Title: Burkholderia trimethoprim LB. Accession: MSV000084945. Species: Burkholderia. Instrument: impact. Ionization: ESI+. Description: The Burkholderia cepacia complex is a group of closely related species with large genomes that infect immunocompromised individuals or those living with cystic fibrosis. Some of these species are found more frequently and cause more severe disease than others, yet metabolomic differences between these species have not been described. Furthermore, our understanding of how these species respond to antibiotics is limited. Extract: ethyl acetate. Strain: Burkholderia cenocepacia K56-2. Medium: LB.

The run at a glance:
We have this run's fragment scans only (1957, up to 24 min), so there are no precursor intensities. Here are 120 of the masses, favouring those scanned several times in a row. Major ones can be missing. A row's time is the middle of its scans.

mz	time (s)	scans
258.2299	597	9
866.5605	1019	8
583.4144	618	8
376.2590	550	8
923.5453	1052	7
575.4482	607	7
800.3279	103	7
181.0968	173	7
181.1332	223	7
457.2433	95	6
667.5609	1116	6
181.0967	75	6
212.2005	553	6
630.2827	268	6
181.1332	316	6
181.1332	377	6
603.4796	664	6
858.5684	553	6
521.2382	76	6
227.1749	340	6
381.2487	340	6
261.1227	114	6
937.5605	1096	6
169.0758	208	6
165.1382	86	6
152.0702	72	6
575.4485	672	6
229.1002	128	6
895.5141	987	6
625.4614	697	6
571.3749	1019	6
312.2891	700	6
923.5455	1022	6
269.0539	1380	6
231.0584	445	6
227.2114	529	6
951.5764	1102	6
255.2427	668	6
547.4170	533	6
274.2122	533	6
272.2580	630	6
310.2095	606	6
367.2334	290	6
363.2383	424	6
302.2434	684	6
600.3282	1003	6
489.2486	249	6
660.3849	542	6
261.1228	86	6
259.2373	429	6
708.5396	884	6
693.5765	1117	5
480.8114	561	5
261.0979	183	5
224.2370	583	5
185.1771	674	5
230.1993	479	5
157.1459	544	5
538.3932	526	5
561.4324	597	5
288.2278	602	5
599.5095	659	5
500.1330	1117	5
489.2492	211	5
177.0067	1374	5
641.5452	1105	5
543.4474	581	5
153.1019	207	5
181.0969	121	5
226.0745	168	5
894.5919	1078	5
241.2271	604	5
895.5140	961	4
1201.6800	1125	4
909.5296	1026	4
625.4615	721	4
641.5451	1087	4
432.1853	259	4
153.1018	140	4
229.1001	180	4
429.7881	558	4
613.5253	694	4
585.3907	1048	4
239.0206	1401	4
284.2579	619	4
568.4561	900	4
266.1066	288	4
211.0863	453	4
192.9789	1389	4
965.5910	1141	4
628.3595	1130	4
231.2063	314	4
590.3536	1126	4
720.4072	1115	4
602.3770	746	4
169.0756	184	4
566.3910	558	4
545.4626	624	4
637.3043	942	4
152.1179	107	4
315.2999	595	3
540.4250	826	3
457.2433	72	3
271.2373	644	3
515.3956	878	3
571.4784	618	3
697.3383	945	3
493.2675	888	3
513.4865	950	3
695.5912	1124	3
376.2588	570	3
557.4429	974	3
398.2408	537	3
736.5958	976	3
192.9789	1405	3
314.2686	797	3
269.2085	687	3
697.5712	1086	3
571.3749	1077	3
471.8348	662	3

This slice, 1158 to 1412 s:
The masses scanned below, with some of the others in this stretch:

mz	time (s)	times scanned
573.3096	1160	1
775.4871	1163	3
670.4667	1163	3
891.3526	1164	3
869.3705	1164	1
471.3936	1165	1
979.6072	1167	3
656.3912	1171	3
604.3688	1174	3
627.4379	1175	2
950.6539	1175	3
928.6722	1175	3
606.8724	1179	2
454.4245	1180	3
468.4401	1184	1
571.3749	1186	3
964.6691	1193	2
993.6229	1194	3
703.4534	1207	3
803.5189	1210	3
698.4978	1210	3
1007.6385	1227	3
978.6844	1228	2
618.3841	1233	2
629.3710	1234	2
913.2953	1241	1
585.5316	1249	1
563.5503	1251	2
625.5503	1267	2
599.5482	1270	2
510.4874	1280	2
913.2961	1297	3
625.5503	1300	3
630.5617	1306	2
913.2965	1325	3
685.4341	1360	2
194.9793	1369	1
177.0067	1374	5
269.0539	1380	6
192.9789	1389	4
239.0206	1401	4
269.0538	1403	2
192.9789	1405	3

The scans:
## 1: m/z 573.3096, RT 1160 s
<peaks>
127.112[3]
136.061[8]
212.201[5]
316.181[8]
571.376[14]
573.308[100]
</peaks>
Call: Ion formula C34H47NaO4P+; adduct and structure open. This ion alone may not settle the call.

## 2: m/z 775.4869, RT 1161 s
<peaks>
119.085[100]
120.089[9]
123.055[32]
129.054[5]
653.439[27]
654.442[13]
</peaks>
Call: Fragments with one fitting formula: 123.055 C6H7N2O+, 119.085 C9H11+. No formula scored well. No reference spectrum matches.

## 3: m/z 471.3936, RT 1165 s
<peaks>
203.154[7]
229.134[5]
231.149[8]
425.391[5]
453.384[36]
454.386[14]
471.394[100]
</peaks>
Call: Ion formula C30H51N2O2+; adduct and structure open.
Assigned peaks:
- m/z 203.154 C13H19N2+
- m/z 229.134 C14H17N2O+
- m/z 231.149 C14H19N2O+
- m/z 453.384 C30H49N2O+
- m/z 471.394 precursor

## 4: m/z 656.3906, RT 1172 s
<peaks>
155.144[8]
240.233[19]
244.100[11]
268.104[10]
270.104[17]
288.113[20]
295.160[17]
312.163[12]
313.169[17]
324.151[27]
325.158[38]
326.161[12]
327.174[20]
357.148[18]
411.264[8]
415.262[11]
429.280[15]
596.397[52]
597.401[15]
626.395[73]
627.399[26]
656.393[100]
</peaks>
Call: No formula scored well. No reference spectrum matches.

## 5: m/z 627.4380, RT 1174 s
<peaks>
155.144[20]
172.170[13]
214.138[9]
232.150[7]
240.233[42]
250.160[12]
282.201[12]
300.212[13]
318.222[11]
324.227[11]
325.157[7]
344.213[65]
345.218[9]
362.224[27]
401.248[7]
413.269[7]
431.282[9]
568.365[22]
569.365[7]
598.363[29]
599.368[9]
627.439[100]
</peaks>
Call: Losses from the precursor: C3H9N to 568.365. Fragments with one fitting formula: 172.170 C10H22NO+. No formula scored well. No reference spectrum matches.

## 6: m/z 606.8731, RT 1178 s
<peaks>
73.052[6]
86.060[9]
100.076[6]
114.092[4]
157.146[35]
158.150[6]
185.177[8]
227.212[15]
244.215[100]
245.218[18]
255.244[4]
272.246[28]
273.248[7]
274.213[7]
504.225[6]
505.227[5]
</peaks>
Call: Fragments with one fitting formula: 100.076 C5H10NO+, 86.060 C4H8NO+. No formula scored well. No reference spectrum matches.

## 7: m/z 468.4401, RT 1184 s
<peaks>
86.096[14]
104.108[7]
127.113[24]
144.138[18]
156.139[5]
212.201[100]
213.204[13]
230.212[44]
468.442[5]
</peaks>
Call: Tentatively 2-(hexadecanoylamino)ethyl undecanoate, CCCCCCCCCCCCCCCC(=O)NCCOC(=O)CCCCCCCCCC or a related isomer (C29H57NO3, [M+H]+). Likely class: Fatty Acyls.
Assigned peaks:
- m/z 86.096 C5H12N+
- m/z 104.108 C5H14NO+
- m/z 127.113 C8H15O+
- m/z 144.138 C8H18NO+
- m/z 156.139 C9H18NO+
- m/z 212.201 C13H26NO+
- m/z 468.442 precursor

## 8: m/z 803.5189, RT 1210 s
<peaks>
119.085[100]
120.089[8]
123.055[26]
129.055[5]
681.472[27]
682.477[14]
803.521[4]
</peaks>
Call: Fragments with one fitting formula: 129.055 C6H9O3+, 123.055 C6H7N2O+, 119.085 C9H11+. No formula scored well. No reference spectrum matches.

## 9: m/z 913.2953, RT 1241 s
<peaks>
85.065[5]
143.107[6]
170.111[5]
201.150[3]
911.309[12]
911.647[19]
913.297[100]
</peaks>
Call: Fragments with one fitting formula: 143.107 C8H15O2+, 85.065 C5H9O+. No formula scored well. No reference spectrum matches.

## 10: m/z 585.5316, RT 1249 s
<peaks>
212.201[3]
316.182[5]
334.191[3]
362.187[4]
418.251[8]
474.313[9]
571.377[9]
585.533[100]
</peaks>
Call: Best ion formula, uncertain: C36H70N2NaO2+. This ion alone may not settle the call.

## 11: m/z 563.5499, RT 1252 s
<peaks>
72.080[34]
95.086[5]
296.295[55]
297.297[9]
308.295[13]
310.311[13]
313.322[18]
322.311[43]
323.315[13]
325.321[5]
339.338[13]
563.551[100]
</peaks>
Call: Best ion formula, uncertain: C36H71N2O2+.
Assigned peaks:
- m/z 72.080 C4H10N+
- m/z 95.086 C7H11+
- m/z 296.295 C19H38NO+
- m/z 308.295 C20H38NO+
- m/z 310.311 C20H40NO+
- m/z 313.322 C19H41N2O+
- m/z 322.311 C21H40NO+
- m/z 325.321 C20H41N2O+
- m/z 339.338 C21H43N2O+
- m/z 563.551 precursor

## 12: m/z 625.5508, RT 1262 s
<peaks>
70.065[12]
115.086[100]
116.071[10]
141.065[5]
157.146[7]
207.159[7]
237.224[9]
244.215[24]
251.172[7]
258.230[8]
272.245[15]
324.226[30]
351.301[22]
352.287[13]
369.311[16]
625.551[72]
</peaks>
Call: Likely formula C37H72N2O5 ([M+H]+, ion C37H73N2O5+). Likely class: Carboxylic acids and derivatives.
Assigned peaks:
- m/z 70.065 C4H8N+
- m/z 115.086 C5H11N2O+
- m/z 116.071 C5H10NO2+
- m/z 141.065 C6H9N2O2+
- m/z 207.159 C10H23O4+
- m/z 351.301 C21H39N2O2+
- m/z 369.311 C21H41N2O3+
- m/z 625.551 precursor
Possible structures for C37H72N2O5 [M+H]+ (probability):
- 0.50 CCCCCCCCCCCCCCCC(=O)OC(CCCCCCCCCCCCC)CC(=O)NC(CCCN)C(=O)O
- 0.15 CCCCCCCCCCCCCCCC(=O)OC(CCCCCCCC)CCCCCCC(=O)NC(CCCN)C(=O)O
- 0.35 something else

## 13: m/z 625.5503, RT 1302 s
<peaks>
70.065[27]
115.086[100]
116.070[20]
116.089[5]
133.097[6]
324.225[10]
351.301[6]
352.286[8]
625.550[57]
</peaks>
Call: Likely formula C37H72N2O5 ([M+H]+, ion C37H73N2O5+). Likely class: Carboxylic acids and derivatives.
Assigned peaks:
- m/z 70.065 C4H8N+
- m/z 115.086 C5H11N2O+
- m/z 116.070 C5H10NO2+
- m/z 133.097 C5H13N2O2+
- m/z 351.301 C21H39N2O2+
- m/z 625.550 precursor
Possible structures for C37H72N2O5 [M+H]+ (probability):
- 0.20 CCCCCCCCCCCCCCCC(=O)OC(CCCCCCCCCCCCC)CC(=O)NC(CCCN)C(=O)O
- 0.05 CCCCCCCCCCCCCCCC(=O)OC(CCCCCCCC)CCCCCCC(=O)NC(CCCN)C(=O)O
- 0.75 something else

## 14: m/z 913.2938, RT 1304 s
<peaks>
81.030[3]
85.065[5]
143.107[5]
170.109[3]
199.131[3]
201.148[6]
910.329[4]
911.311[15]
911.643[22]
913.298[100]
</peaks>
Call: Fragments with one fitting formula: 143.107 C8H15O2+, 85.065 C5H9O+. No formula scored well. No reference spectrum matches.

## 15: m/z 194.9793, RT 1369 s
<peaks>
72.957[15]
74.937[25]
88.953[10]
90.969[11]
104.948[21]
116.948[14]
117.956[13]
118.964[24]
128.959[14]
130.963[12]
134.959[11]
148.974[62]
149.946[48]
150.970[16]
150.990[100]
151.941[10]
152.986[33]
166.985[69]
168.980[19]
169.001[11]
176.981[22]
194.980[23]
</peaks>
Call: Reads as inorganic or metal-containing ion.

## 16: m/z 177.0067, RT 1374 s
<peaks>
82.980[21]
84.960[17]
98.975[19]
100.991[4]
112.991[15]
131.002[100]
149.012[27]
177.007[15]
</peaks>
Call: Likely calcium adduct ion: CaC4H9O5+.

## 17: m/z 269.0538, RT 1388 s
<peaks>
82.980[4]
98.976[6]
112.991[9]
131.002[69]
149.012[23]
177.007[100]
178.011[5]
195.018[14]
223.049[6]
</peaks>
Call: Reads as metal adduct ion.

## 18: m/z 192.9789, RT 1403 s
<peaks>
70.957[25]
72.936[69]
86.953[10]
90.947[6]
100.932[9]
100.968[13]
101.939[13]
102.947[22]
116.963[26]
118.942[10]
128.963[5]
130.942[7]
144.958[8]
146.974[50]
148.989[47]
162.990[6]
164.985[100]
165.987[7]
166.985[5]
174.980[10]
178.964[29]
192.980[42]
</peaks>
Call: Reads as inorganic or metal-containing ion.

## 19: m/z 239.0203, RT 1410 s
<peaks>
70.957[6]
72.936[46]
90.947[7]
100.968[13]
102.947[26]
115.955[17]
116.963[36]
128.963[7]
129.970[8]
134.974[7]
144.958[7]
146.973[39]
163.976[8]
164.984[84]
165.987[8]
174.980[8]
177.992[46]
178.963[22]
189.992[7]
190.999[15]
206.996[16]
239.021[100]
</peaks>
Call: Reads as inorganic or metal-containing ion.

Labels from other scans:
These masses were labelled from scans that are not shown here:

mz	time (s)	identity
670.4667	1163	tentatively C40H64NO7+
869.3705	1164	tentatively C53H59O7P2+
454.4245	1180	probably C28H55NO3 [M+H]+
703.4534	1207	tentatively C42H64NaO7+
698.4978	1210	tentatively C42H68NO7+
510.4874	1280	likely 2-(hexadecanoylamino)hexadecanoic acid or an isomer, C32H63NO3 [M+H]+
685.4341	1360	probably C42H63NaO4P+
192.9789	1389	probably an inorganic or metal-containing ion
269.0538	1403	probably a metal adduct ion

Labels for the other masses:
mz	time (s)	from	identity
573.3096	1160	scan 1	probably C34H47NaO4P+
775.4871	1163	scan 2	not assigned
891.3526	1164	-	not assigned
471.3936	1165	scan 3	C30H51N2O2+
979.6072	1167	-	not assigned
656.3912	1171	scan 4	not assigned
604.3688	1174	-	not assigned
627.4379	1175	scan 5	not assigned
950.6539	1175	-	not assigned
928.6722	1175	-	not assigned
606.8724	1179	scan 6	not assigned
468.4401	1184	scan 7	tentatively 2-(hexadecanoylamino)ethyl undecanoate or an isomer, C29H57NO3 [M+H]+
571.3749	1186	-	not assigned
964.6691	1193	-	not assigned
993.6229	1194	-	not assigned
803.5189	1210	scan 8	not assigned
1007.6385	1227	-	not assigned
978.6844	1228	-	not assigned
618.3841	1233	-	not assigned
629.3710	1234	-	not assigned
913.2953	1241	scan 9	not assigned
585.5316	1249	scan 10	tentatively C36H70N2NaO2+
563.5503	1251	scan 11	tentatively C36H71N2O2+
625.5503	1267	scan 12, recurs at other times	probably C37H72N2O5 [M+H]+ (perhaps background, or a peak's tail)
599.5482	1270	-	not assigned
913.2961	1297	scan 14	not assigned
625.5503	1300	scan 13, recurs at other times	probably C37H72N2O5 [M+H]+ (perhaps background, or a peak's tail)
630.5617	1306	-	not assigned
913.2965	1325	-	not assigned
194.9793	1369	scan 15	probably an inorganic or metal-containing ion
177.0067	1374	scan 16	probably a calcium adduct ion
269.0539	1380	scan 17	probably a metal adduct ion
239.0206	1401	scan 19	probably an inorganic or metal-containing ion
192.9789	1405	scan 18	probably an inorganic or metal-containing ion